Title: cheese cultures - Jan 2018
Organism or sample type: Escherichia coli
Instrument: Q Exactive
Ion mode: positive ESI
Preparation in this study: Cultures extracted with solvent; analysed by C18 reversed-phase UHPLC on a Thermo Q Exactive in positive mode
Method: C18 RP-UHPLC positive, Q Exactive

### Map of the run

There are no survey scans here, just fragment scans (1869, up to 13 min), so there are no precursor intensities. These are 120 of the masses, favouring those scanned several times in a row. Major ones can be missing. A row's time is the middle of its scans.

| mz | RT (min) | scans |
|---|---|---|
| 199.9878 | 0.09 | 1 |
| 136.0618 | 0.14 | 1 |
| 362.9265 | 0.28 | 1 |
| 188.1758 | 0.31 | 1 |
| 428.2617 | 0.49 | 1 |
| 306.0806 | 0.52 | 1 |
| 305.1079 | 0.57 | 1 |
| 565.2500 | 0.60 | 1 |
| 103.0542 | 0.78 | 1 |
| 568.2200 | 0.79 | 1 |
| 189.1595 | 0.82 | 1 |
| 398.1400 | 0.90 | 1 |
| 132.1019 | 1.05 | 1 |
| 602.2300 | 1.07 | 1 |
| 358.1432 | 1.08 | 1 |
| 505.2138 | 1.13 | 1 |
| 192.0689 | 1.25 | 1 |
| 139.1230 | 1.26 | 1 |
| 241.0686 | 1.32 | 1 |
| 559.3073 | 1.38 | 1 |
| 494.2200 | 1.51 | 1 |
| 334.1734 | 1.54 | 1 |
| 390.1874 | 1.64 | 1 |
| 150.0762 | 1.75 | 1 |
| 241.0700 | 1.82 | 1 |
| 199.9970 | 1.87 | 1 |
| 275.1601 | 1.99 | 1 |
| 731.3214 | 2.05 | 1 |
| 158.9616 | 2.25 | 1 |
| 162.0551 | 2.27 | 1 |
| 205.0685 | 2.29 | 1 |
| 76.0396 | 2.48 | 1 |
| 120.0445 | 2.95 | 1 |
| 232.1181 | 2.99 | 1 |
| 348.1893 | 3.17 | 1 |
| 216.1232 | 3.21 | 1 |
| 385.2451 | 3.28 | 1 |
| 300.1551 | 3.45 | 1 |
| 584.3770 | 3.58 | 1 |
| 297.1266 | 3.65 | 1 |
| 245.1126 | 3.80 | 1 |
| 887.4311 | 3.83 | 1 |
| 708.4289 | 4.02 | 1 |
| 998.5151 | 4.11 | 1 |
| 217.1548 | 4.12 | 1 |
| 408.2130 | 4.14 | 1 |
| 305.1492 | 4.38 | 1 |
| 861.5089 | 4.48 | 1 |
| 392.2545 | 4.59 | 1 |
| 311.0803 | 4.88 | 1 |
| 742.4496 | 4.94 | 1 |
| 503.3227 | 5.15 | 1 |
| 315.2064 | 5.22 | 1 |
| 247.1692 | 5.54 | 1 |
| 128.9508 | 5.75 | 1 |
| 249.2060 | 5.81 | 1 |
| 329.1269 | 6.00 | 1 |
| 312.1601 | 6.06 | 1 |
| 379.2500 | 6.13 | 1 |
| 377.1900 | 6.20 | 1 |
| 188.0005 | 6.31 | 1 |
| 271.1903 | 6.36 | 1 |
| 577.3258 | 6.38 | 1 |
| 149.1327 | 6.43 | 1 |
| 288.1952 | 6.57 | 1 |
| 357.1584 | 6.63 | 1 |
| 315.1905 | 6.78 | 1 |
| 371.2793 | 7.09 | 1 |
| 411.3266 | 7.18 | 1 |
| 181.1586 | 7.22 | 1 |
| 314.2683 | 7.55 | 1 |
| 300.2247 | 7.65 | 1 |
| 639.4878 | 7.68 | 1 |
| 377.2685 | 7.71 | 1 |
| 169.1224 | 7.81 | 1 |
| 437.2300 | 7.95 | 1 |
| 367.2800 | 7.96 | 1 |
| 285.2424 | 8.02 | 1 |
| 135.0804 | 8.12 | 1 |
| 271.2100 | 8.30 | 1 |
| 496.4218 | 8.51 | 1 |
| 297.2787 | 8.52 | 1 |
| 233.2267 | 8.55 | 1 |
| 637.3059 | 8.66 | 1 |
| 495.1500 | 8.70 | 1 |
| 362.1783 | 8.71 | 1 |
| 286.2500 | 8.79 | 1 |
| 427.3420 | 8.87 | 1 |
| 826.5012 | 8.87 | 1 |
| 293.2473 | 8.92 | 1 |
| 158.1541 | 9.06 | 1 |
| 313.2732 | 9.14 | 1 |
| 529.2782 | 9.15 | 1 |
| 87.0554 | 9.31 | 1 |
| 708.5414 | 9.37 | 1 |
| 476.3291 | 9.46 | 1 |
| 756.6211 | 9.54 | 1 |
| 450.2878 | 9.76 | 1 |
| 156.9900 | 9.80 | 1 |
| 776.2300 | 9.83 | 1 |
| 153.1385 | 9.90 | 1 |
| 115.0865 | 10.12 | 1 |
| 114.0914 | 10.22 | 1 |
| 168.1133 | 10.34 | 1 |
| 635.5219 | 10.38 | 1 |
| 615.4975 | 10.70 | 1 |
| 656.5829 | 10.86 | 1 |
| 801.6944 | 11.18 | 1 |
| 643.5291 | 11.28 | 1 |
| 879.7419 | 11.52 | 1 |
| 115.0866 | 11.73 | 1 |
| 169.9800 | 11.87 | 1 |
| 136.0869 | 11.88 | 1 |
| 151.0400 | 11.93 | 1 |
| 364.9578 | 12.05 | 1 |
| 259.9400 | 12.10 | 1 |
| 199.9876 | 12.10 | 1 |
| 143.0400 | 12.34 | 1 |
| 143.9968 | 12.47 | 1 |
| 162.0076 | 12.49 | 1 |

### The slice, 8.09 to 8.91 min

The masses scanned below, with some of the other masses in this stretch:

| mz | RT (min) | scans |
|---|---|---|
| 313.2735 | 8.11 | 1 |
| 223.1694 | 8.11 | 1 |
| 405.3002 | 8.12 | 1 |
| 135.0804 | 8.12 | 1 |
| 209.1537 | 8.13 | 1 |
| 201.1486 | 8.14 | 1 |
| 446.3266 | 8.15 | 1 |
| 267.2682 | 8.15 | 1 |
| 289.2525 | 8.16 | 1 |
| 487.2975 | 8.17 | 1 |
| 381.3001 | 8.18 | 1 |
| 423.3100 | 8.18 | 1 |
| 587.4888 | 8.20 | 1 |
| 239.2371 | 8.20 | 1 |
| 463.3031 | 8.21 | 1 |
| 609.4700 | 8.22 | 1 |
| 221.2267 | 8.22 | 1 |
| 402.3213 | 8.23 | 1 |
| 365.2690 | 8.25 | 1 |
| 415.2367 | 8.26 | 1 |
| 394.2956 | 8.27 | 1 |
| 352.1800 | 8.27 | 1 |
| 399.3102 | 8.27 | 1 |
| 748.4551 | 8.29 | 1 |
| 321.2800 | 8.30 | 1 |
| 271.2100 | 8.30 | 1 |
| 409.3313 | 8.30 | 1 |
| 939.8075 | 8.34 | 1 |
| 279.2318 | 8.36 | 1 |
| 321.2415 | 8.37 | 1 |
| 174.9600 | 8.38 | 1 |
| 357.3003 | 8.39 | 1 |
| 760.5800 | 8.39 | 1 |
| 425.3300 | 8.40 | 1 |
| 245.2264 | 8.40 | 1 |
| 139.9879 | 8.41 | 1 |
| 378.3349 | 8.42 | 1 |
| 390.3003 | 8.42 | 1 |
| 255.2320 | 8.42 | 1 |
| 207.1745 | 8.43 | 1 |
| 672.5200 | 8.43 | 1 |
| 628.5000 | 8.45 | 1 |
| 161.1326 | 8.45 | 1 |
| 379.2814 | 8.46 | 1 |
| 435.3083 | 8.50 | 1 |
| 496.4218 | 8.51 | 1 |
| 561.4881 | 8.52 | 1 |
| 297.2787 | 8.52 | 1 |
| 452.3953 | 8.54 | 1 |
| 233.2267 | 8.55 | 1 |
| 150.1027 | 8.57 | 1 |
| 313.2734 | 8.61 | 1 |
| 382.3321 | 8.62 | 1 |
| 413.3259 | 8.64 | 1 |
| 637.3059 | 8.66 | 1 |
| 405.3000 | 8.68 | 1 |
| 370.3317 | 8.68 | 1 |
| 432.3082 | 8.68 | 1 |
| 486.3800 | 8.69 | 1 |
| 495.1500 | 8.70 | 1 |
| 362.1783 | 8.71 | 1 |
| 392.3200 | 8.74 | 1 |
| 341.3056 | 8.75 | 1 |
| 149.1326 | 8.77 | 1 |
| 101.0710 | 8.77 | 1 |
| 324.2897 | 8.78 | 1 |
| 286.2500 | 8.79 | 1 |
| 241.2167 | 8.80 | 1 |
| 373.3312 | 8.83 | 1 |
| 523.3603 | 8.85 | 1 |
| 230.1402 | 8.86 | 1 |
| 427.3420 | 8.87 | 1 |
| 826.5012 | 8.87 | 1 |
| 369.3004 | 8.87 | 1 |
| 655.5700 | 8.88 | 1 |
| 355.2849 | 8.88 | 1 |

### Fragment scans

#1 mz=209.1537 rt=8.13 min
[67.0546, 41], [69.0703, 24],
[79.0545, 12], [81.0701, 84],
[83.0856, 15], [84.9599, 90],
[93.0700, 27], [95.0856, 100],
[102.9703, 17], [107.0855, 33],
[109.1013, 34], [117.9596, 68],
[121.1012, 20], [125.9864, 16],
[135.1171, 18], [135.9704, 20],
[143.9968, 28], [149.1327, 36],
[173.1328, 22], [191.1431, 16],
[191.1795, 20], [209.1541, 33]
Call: Composition C13H21O2+; not identified further.
Peak formulas, by exact mass:
  67.0546: C5H7+ (C8H14O2 lost)
  69.0703: C5H9+ (C8H12O2 lost)
  79.0545: C6H7+ (C7H14O2 lost)
  81.0701: C6H9+ (C7H12O2 lost)
  83.0856: C6H11+ (C7H10O2 lost)
  93.0700: C7H9+ (C6H12O2 lost)
  95.0856: C7H11+ (C6H10O2 lost)
  107.0855: C8H11+ (C5H10O2 lost)
  109.1013: C8H13+ (C5H8O2 lost)
  121.1012: C9H13+ (C4H8O2 lost)
  135.1171: C10H15+ (C3H6O2 lost)
  149.1327: C11H17+ (C2H4O2 lost)
  173.1328: C13H17+ (2 H2O lost)
  191.1431: C13H19O+ (H2O lost)
  209.1541: C13H21O2+ precursor

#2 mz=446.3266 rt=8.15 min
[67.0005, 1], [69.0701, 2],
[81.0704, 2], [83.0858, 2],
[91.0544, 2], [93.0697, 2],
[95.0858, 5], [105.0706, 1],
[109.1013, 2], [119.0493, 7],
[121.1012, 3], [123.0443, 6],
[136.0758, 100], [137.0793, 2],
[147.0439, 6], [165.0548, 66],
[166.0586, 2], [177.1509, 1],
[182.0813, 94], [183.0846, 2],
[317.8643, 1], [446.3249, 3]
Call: Composition C27H44NO4+; not identified further. Likely class: Carboxylic acids and derivatives.
Peak formulas, by exact mass:
  95.0858: C7H11+
  119.0493: C8H7O+
  123.0443: C7H7O2+
  136.0758: C8H10NO+
  147.0439: C9H7O2+
  165.0548: C9H9O3+
  182.0813: C9H12NO3+
  446.3249: C27H44NO4+ precursor

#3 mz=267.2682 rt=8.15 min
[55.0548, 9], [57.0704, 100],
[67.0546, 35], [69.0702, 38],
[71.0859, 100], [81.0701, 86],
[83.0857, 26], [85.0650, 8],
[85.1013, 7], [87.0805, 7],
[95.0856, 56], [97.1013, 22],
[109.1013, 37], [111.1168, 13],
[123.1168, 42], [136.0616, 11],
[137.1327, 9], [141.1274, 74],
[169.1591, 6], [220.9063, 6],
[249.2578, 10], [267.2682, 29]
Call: Composition C18H35O+; not identified further. Likely class: Fatty Acyls.
Peak formulas, by exact mass:
  55.0548: C4H7+
  57.0704: C4H9+
  67.0546: C5H7+
  69.0702: C5H9+ (C13H26O lost)
  71.0859: C5H11+ (C13H24O lost)
  81.0701: C6H9+ (C12H26O lost)
  83.0857: C6H11+ (C12H24O lost)
  85.0650: C5H9O+ (C13H26 lost)
  85.1013: C6H13+ (C12H22O lost)
  87.0805: C5H11O+ (C13H24 lost)
  95.0856: C7H11+ (C11H24O lost)
  97.1013: C7H13+ (C11H22O lost)
  109.1013: C8H13+ (C10H22O lost)
  111.1168: C8H15+ (C10H20O lost)
  123.1168: C9H15+ (C9H20O lost)
  137.1327: C10H17+ (C8H18O lost)
  141.1274: C9H17O+ (C9H18 lost)
  169.1591: C11H21O+ (C7H14 lost)
  249.2578: C18H33+ (H2O lost)
  267.2682: C18H35O+ precursor

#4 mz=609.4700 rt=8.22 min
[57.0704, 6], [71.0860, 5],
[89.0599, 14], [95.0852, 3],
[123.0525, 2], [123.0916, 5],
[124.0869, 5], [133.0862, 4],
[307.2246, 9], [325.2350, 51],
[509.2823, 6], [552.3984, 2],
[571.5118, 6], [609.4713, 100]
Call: By mass alone: 133.0862 C6H13O3+, 124.0869 C6H10N3+, 123.0916 C7H11N2+, 95.0852 C7H11+, 89.0599 C4H9O2+, 71.0860 C5H11+, 57.0704 C4H9+.

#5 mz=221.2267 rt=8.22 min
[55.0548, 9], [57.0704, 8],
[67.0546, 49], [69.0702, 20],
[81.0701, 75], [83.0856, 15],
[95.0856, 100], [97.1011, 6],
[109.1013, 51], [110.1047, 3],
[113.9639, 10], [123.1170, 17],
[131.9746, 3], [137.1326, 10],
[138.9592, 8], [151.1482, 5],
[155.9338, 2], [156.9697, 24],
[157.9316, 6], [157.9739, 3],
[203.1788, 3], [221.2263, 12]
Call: Composition C16H29+; not identified further.
Peak formulas, by exact mass:
  55.0548: C4H7+ (C12H22 lost)
  57.0704: C4H9+ (C12H20 lost)
  67.0546: C5H7+ (C11H22 lost)
  69.0702: C5H9+ (C11H20 lost)
  81.0701: C6H9+ (C10H20 lost)
  83.0856: C6H11+ (C10H18 lost)
  95.0856: C7H11+ (C9H18 lost)
  97.1011: C7H13+ (C9H16 lost)
  109.1013: C8H13+ (C8H16 lost)
  123.1170: C9H15+ (C7H14 lost)
  137.1326: C10H17+ (C6H12 lost)
  151.1482: C11H19+ (C5H10 lost)
  221.2263: C16H29+ precursor

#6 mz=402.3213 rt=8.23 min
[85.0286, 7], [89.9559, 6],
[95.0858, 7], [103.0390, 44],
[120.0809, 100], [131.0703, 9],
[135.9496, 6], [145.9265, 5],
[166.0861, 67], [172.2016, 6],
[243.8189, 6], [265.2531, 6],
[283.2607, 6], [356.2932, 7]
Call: Candidate ion formulas, none certain: C22H44NO5+, score 0.86. If C22H44NO5+: assigned ions: 265.2531 C18H33O+, 166.0861 C9H12NO2+, 131.0703 C6H11O3+, 120.0809 C8H10N+, 103.0390 C4H7O3+, 95.0858 C7H11+, 85.0286 C4H5O2+.

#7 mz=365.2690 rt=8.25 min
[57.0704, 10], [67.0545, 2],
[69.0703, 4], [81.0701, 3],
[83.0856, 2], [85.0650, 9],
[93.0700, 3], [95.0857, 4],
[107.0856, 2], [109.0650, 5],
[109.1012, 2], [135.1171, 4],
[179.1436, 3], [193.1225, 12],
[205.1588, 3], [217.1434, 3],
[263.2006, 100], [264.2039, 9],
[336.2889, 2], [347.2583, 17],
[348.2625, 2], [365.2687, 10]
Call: Composition C22H37O4+; not identified further.
Peak formulas, by exact mass:
  57.0704: C4H9+
  85.0650: C5H9O+
  109.0650: C7H9O+
  135.1171: C10H15+
  193.1225: C12H17O2+ (C10H20O2 lost)
  263.2006: C17H27O2+ (C5H10O2 lost)
  347.2583: C22H35O3+ (H2O lost)
  365.2687: C22H37O4+ precursor

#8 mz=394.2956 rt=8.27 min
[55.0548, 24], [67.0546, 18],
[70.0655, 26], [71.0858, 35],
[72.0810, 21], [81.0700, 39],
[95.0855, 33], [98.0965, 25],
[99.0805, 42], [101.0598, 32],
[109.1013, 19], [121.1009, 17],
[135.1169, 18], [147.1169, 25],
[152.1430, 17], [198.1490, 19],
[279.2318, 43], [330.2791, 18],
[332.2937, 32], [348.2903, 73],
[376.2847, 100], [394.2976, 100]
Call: Composition C23H40NO4+; not identified further.
Peak formulas, by exact mass:
  55.0548: C4H7+
  67.0546: C5H7+
  70.0655: C4H8N+
  71.0858: C5H11+
  72.0810: C4H10N+
  81.0700: C6H9+
  95.0855: C7H11+
  98.0965: C6H12N+
  99.0805: C6H11O+
  101.0598: C5H9O2+
  109.1013: C8H13+
  121.1009: C9H13+
  135.1169: C10H15+
  147.1169: C11H15+
  152.1430: C10H18N+
  198.1490: C11H20NO2+ (C12H20O2 lost)
  279.2318: C18H31O2+ (C5H9NO2 lost)
  330.2791: C22H36NO+ (CH2O2 + H2O lost)
  332.2937: C22H38NO+ (CH2O3 lost)
  348.2903: C22H38NO2+ (CH2O2 lost)
  376.2847: C23H38NO3+ (H2O lost)
  394.2976: C23H40NO4+ precursor

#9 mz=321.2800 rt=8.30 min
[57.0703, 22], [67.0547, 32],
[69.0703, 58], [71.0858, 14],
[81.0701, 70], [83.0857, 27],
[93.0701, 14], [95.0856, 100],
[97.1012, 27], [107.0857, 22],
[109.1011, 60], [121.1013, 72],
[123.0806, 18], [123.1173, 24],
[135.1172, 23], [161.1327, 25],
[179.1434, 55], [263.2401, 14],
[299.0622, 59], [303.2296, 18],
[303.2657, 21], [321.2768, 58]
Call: Tentatively the lipid FA 20:2;O methyl ester (C21H38O3, [M+H-H2O]+).
Peak formulas, by exact mass:
  57.0703: C4H9+
  67.0547: C5H7+
  69.0703: C5H9+
  71.0858: C5H11+
  81.0701: C6H9+
  83.0857: C6H11+
  93.0701: C7H9+
  95.0856: C7H11+
  97.1012: C7H13+
  107.0857: C8H11+
  109.1011: C8H13+
  121.1013: C9H13+
  123.0806: C8H11O+ (C13H26O lost)
  123.1173: C9H15+ (C12H22O2 lost)
  135.1172: C10H15+ (C11H22O2 lost)
  161.1327: C12H17+ (C9H20O2 lost)
  179.1434: C12H19O+ (C9H18O lost)
  321.2768: C21H37O2+ precursor

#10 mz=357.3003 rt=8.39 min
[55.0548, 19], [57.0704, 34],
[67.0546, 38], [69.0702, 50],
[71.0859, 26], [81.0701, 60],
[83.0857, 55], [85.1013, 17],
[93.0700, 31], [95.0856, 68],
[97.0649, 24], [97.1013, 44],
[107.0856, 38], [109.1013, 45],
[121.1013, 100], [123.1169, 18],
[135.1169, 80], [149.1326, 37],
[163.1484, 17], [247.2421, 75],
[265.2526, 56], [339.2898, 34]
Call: Lipid MG 18:1 (C21H40O4, [M+H]+), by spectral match. (monoacylglycerol).
Peak formulas, by exact mass:
  55.0548: C4H7+
  57.0704: C4H9+
  67.0546: C5H7+
  69.0702: C5H9+
  71.0859: C5H11+
  81.0701: C6H9+
  83.0857: C6H11+
  85.1013: C6H13+
  93.0700: C7H9+
  95.0856: C7H11+
  97.0649: C6H9O+
  97.1013: C7H13+
  107.0856: C8H11+
  109.1013: C8H13+
  121.1013: C9H13+
  123.1169: C9H15+
  135.1169: C10H15+
  149.1326: C11H17+
  163.1484: C12H19+
  247.2421: C18H31+
  265.2526: C18H33O+ (C3H8O3 lost)
  339.2898: C21H39O3+ (H2O lost)

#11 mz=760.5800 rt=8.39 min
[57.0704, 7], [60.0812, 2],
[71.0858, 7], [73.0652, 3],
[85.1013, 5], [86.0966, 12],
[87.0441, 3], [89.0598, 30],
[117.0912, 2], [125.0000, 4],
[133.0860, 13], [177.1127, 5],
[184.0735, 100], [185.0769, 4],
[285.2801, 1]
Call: By mass alone: 133.0860 C6H13O3+, 89.0598 C4H9O2+, 86.0966 C5H12N+, 71.0858 C5H11+, 57.0704 C4H9+.

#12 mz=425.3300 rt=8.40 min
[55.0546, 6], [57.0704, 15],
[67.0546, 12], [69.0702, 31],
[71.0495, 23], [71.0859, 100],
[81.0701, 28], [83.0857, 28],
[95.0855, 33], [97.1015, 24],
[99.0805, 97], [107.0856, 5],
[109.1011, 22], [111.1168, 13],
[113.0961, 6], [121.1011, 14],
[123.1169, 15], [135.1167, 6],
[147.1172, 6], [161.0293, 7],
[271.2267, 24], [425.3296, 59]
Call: By mass alone: 147.1172 C11H15+, 135.1167 C10H15+, 123.1169 C9H15+, 121.1011 C9H13+, 113.0961 C7H13O+, 111.1168 C8H15+, 109.1011 C8H13+, 107.0856 C8H11+, 99.0805 C6H11O+, 97.1015 C7H13+, 95.0855 C7H11+, 83.0857 C6H11+, 81.0701 C6H9+, 71.0859 C5H11+, 71.0495 C4H7O+, 69.0702 C5H9+, 67.0546 C5H7+, 57.0704 C4H9+, 55.0546 C4H7+.

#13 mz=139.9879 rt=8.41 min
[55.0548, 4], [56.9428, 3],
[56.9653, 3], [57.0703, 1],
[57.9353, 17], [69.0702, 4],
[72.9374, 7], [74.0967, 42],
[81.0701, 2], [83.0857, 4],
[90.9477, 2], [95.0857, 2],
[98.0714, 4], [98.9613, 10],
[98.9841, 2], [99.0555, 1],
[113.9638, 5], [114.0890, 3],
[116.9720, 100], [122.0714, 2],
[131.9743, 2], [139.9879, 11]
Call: Likely inorganic or metal-containing ion. A better scan would help confirm this.

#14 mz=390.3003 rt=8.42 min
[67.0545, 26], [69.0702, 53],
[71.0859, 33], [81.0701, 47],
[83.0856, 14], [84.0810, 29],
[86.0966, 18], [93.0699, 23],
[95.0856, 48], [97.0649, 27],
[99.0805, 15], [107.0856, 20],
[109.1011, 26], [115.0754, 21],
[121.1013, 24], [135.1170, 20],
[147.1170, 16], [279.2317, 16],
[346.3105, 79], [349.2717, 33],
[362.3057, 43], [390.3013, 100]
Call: Composition C24H40NO3+; not identified further.
Peak formulas, by exact mass:
  67.0545: C5H7+
  69.0702: C5H9+
  71.0859: C5H11+
  81.0701: C6H9+
  83.0856: C6H11+
  84.0810: C5H10N+
  86.0966: C5H12N+
  93.0699: C7H9+
  95.0856: C7H11+
  97.0649: C6H9O+
  99.0805: C6H11O+
  107.0856: C8H11+
  109.1011: C8H13+
  115.0754: C6H11O2+
  121.1013: C9H13+
  135.1170: C10H15+
  147.1170: C11H15+
  279.2317: C18H31O2+ (C6H9NO lost)
  346.3105: C23H40NO+ (CO2 lost)
  362.3057: C23H40NO2+ (CO lost)
  390.3013: C24H40NO3+ precursor

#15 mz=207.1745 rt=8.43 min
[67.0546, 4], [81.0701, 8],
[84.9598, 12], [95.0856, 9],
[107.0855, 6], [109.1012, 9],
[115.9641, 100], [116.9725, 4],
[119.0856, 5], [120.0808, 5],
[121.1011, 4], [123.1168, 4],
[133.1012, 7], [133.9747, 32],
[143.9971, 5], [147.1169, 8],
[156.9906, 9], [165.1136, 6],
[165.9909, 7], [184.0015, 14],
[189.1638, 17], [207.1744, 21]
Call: Likely formula C14H22O ([M+H]+, ion C14H23O+). Much of the strong signal is not assigned to this ion.

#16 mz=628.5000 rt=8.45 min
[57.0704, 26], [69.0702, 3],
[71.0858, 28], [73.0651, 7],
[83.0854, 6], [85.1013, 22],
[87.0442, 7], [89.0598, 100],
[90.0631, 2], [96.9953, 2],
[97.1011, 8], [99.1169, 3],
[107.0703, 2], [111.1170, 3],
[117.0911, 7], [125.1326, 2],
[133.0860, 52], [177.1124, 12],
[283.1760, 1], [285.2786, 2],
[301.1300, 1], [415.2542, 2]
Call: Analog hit: Polidocanol | CCCCCCCCCCCCOCCOCCOCCOCCOCCOCCOCCOCCOCCO | [M+NH4]+ | delta +28.0313 | +C2H4. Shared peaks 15, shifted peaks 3. That gives C32H66O10 ([M+NH4]+). Reads as C2H4 more (chain two carbons longer, or two methyls). Treat the relationship as a lead only.
Peak formulas, by exact mass:
  57.0704: C4H9+
  69.0702: C5H9+
  71.0858: C5H11+
  73.0651: C4H9O+
  83.0854: C6H11+
  85.1013: C6H13+
  87.0442: C4H7O2+
  89.0598: C4H9O2+
  97.1011: C7H13+
  99.1169: C7H15+
  107.0703: C4H11O3+
  111.1170: C8H15+
  117.0911: C6H13O2+
  125.1326: C9H17+
  133.0860: C6H13O3+
  177.1124: C8H17O4+
  283.1760: C12H27O7+
  285.2786: C18H37O2+
  415.2542: C18H39O10+

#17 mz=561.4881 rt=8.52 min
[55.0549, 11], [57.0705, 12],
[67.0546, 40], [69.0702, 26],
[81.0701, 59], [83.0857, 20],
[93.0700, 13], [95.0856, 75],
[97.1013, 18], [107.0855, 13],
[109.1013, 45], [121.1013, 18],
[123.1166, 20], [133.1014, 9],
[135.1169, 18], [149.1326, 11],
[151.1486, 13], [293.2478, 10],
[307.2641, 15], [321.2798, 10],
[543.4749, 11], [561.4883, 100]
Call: Composition C36H65O4+; not identified further.
Peak formulas, by exact mass:
  55.0549: C4H7+
  57.0705: C4H9+
  67.0546: C5H7+
  69.0702: C5H9+
  81.0701: C6H9+
  83.0857: C6H11+
  93.0700: C7H9+
  95.0856: C7H11+
  97.1013: C7H13+
  107.0855: C8H11+
  109.1013: C8H13+
  121.1013: C9H13+
  123.1166: C9H15+
  133.1014: C10H13+
  135.1169: C10H15+
  149.1326: C11H17+
  151.1486: C11H19+
  293.2478: C19H33O2+
  307.2641: C20H35O2+
  321.2798: C21H37O2+
  561.4883: C36H65O4+ precursor

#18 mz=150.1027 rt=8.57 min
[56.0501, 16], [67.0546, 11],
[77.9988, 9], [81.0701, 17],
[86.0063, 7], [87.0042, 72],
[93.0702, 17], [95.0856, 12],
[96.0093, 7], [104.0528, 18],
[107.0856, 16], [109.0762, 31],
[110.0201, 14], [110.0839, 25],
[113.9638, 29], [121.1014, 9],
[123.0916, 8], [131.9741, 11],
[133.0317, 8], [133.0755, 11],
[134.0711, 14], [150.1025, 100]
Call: Ion formula probably C8H12N3+.

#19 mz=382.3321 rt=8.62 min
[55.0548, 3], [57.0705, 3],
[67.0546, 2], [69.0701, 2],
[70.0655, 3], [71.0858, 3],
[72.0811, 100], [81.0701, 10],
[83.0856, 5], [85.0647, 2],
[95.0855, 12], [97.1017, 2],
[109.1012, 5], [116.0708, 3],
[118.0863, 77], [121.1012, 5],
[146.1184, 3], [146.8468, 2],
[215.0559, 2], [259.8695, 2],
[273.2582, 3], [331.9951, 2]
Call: Tentatively the lipid FA 18:1 amide of valine (C23H43NO3, [M+H]+).
Peak formulas, by exact mass:
  72.0811: C4H10N+
  81.0701: C6H9+
  83.0856: C6H11+
  95.0855: C7H11+
  109.1012: C8H13+
  118.0863: C5H12NO2+
  121.1012: C9H13+

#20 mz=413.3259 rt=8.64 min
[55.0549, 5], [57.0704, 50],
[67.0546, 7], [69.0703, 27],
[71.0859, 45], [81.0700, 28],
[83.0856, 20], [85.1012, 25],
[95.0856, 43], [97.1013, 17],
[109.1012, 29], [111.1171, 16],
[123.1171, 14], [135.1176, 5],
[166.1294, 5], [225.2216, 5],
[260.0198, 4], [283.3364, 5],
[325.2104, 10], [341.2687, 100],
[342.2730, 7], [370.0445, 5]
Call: Composition C24H45O5+; not identified further.
Peak formulas, by exact mass:
  55.0549: C4H7+
  57.0704: C4H9+
  67.0546: C5H7+
  69.0703: C5H9+
  71.0859: C5H11+
  81.0700: C6H9+
  83.0856: C6H11+
  85.1012: C6H13+
  95.0856: C7H11+
  97.1013: C7H13+
  109.1012: C8H13+
  111.1171: C8H15+
  123.1171: C9H15+
  135.1176: C10H15+
  225.2216: C15H29O+ (C9H16O4 lost)
  283.3364: C20H43+ (C4H2O5 lost)
  341.2687: C20H37O4+ (C4H8O lost)

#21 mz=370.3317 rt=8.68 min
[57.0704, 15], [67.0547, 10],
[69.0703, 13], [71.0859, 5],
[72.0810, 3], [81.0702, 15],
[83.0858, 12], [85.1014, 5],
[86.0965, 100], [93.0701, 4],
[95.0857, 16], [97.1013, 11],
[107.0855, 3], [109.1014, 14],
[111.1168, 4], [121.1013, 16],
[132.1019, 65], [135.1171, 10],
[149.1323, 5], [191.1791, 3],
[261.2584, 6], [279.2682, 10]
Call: Likely formula C22H43NO3 ([M+H]+, ion C22H44NO3+). Likely class: Carboxylic acids and derivatives.
Peak formulas, by exact mass:
  57.0704: C4H9+
  67.0547: C5H7+
  69.0703: C5H9+
  71.0859: C5H11+
  81.0702: C6H9+
  83.0858: C6H11+
  85.1014: C6H13+
  86.0965: C5H12N+
  93.0701: C7H9+
  95.0857: C7H11+
  97.1013: C7H13+
  109.1014: C8H13+
  121.1013: C9H13+
  132.1019: C6H14NO2+
  135.1171: C10H15+
  149.1323: C11H17+
  261.2584: C19H33+
  279.2682: C19H35O+ (C3H9NO2 lost)

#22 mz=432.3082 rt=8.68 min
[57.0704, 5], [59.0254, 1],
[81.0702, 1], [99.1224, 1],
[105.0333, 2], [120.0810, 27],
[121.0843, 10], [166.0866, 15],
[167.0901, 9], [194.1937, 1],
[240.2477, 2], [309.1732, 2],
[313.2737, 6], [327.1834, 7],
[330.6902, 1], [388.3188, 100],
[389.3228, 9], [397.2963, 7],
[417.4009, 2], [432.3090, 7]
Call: Likely formula C24H43NO4 ([M+Na]+, ion C24H43NNaO4+). Another ion of the same compound would help confirm this.
Peak formulas, by exact mass:
  57.0704: C4H9+
  120.0810: C8H10N+
  166.0866: C9H12NO2+
  313.2737: C19H37O3+ (C5H6NNaO lost)
  388.3188: C23H43NNaO2+ (CO2 lost)
  432.3090: C24H43NNaO4+ precursor

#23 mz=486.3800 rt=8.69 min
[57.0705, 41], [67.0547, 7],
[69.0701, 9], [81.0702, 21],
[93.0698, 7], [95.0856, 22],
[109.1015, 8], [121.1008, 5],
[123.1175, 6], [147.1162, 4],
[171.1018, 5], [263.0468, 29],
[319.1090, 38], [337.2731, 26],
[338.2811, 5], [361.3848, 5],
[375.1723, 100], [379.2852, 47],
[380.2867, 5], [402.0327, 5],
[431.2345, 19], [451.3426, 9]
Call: By mass alone: 123.1175 C9H15+, 121.1008 C9H13+, 109.1015 C8H13+, 95.0856 C7H11+, 93.0698 C7H9+, 81.0702 C6H9+, 69.0701 C5H9+, 67.0547 C5H7+, 57.0705 C4H9+.

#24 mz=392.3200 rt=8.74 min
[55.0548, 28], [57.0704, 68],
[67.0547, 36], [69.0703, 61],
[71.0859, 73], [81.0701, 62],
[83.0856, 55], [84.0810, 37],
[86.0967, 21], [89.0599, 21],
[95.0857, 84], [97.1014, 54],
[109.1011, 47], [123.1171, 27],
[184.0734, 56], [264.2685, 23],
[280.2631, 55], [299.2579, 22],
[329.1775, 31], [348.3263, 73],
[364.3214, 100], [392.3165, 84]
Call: By mass alone: 123.1171 C9H15+, 109.1011 C8H13+, 97.1014 C7H13+, 95.0857 C7H11+, 89.0599 C4H9O2+, 86.0967 C5H12N+, 84.0810 C5H10N+, 83.0856 C6H11+, 81.0701 C6H9+, 71.0859 C5H11+, 69.0703 C5H9+, 67.0547 C5H7+, 57.0704 C4H9+, 55.0548 C4H7+.

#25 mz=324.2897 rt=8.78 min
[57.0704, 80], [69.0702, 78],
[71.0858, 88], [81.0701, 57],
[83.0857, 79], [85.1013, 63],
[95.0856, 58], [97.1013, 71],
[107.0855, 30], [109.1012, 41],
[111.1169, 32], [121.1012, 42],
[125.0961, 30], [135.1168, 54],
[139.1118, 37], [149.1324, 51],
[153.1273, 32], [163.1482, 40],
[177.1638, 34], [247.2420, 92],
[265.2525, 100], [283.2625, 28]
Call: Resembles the [M+H]+ spectrum of FA 18:1 amide (m/z 282.2791); the precursor differs by +C2H2O. (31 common, 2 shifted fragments) So [M+H]+ of C20H37NO2. Reads as an acetyl group added. The scaffold is a hypothesis.
Peak formulas, by exact mass:
  57.0704: C4H9+
  69.0702: C5H9+
  71.0858: C5H11+
  81.0701: C6H9+
  83.0857: C6H11+
  85.1013: C6H13+
  95.0856: C7H11+
  97.1013: C7H13+
  107.0855: C8H11+
  109.1012: C8H13+
  111.1169: C8H15+
  121.1012: C9H13+
  125.0961: C8H13O+ (C12H25NO lost)
  135.1168: C10H15+ (C10H23NO2 lost)
  139.1118: C9H15O+ (C11H23NO lost)
  149.1324: C11H17+ (C9H21NO2 lost)
  153.1273: C10H17O+ (C10H21NO lost)
  163.1482: C12H19+ (C8H19NO2 lost)
  177.1638: C13H21+ (C7H17NO2 lost)
  247.2420: C18H31+ (C2H7NO2 lost)
  265.2525: C18H33O+ (C2H5NO lost)

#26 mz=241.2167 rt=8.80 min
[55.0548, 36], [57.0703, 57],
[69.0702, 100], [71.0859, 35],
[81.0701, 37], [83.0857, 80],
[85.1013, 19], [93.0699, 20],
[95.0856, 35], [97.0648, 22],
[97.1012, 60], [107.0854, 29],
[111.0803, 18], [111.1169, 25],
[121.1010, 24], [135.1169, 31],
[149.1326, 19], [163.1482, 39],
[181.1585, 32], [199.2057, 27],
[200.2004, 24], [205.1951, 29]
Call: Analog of FA 14:1; mass difference +14.0157, +CH2. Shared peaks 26, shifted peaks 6. That gives C15H28O2 ([M+H]+). Probably one more CH2 (methylated form or homolog); the site is not known. The link is tentative.
Peak formulas, by exact mass:
  55.0548: C4H7+ (C11H22O2 lost)
  57.0703: C4H9+ (C11H20O2 lost)
  69.0702: C5H9+ (C10H20O2 lost)
  71.0859: C5H11+ (C10H18O2 lost)
  81.0701: C6H9+ (C9H20O2 lost)
  83.0857: C6H11+ (C9H18O2 lost)
  85.1013: C6H13+ (C9H16O2 lost)
  93.0699: C7H9+
  95.0856: C7H11+ (C8H18O2 lost)
  97.0648: C6H9O+ (C9H20O lost)
  97.1012: C7H13+ (C8H16O2 lost)
  107.0854: C8H11+
  111.0803: C7H11O+ (C8H18O lost)
  111.1169: C8H15+ (C7H14O2 lost)
  121.1010: C9H13+
  163.1482: C12H19+
  205.1951: C15H25+ (2 H2O lost)

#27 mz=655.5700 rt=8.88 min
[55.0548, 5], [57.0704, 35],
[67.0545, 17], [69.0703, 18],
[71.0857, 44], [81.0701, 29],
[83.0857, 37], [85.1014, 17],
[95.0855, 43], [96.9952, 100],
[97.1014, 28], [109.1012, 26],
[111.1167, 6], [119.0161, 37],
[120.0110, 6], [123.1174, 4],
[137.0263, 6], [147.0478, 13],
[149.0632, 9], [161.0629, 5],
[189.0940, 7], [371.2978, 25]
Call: Ion formula probably C40H79O4S+.
Peak formulas, by exact mass:
  55.0548: C4H7+
  57.0704: C4H9+
  67.0545: C5H7+
  69.0703: C5H9+
  71.0857: C5H11+
  81.0701: C6H9+
  83.0857: C6H11+
  85.1014: C6H13+
  95.0855: C7H11+
  96.9952: CH5O3S+
  97.1014: C7H13+
  109.1012: C8H13+
  111.1167: C8H15+
  119.0161: C4H7O2S+
  123.1174: C9H15+
  137.0263: C4H9O3S+
  147.0478: C6H11O2S+
  149.0632: C6H13O2S+
  161.0629: C7H13O2S+
  189.0940: C9H17O2S+
  371.2978: C22H43O2S+
Candidates for C40H78O4S [M+H]+, with the chance of each:
  2-(2-octadecanoyloxyethylsulfanyl)ethyl octadecanoate, CCCCCCCCCCCCCCCCCC(=O)OCCSCCOC(=O)CCCCCCCCCCCCCCCCC 0.22
  not listed 0.78

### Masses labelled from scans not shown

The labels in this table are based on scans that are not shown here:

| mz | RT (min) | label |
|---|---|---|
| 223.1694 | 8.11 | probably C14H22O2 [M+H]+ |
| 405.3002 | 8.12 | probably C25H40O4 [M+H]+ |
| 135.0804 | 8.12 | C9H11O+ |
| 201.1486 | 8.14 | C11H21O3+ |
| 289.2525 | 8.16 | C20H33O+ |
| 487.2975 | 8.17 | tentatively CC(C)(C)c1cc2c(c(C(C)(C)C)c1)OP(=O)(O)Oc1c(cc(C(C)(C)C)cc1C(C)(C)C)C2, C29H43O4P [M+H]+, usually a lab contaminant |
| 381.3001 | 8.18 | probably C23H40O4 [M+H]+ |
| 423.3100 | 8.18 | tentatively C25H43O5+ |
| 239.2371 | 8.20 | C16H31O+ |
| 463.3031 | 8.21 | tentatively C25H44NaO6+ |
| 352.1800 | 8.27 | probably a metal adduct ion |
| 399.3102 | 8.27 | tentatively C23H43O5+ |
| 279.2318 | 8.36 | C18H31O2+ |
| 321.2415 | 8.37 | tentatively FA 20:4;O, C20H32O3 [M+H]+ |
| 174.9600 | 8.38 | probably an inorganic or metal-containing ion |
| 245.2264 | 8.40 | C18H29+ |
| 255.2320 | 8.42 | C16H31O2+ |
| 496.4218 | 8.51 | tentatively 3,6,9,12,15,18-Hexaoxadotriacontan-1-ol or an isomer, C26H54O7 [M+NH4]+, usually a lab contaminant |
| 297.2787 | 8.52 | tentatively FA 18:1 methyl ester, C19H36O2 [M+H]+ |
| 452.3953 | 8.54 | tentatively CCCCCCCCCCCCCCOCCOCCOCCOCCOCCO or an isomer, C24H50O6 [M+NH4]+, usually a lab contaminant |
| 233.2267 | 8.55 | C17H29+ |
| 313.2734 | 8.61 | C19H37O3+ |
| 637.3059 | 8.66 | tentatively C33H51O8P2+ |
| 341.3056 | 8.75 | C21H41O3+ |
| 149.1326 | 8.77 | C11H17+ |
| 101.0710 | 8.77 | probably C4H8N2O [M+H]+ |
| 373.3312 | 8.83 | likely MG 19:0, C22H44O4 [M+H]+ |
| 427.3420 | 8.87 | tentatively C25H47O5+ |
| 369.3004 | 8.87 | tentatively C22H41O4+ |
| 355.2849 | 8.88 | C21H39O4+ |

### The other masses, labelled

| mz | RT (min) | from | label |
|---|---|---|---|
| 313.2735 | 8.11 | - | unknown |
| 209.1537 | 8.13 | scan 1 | C13H21O2+ |
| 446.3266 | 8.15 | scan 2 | C27H44NO4+ |
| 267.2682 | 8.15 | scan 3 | C18H35O+ |
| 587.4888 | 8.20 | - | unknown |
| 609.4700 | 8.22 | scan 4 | unknown |
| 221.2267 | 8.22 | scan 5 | C16H29+ |
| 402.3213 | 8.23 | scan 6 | unknown |
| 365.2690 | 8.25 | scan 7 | C22H37O4+ |
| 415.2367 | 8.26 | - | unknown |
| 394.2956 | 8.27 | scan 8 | C23H40NO4+ |
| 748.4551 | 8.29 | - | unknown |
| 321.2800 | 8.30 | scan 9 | tentatively FA 20:2;O methyl ester, C21H38O3 [M+H-H2O]+ |
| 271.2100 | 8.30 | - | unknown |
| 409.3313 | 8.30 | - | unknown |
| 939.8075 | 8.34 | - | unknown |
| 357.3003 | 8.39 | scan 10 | putatively MG 18:1, C21H40O4 [M+H]+ |
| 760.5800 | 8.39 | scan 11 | unknown |
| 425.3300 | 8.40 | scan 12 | unknown |
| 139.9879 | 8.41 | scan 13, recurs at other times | probably an inorganic or metal-containing ion (perhaps background, or a peak's tail) |
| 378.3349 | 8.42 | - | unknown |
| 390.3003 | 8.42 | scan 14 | C24H40NO3+ |
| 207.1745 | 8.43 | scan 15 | probably C14H22O [M+H]+ (the spectrum may be mixed) |
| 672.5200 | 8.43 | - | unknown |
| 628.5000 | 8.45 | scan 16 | probably C32H66O10 [M+NH4]+ |
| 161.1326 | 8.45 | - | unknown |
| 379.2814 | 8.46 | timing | probably [M+Na]+ of the molecule that gives 357.3003 (putatively MG 18:1) |
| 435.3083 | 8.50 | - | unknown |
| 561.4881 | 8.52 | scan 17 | C36H65O4+ |
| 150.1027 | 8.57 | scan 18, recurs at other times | tentatively C8H12N3+ (perhaps background, or a peak's tail) |
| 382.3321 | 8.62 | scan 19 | tentatively FA 18:1 amide of valine, C23H43NO3 [M+H]+ |
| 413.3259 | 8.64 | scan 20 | C24H45O5+ |
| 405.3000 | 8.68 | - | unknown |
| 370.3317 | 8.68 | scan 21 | probably C22H43NO3 [M+H]+ |
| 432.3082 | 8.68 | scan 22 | probably C24H43NO4 [M+Na]+ |
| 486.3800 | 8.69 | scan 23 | unknown |
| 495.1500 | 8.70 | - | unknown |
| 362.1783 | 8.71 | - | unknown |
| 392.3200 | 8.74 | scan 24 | unknown |
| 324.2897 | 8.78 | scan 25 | probably C20H37NO2 [M+H]+ |
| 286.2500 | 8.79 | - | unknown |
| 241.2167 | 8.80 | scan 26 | probably C15H28O2 [M+H]+ |
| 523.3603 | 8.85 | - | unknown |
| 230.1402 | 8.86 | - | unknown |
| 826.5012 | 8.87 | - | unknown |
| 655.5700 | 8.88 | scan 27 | tentatively C40H79O4S+ |

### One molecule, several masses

- At 8.39 min, 2 masses probably come from one molecule, putatively MG 18:1 (C21H40O4): 357.3003 [M+H]+ and 379.2814 [M+Na]+.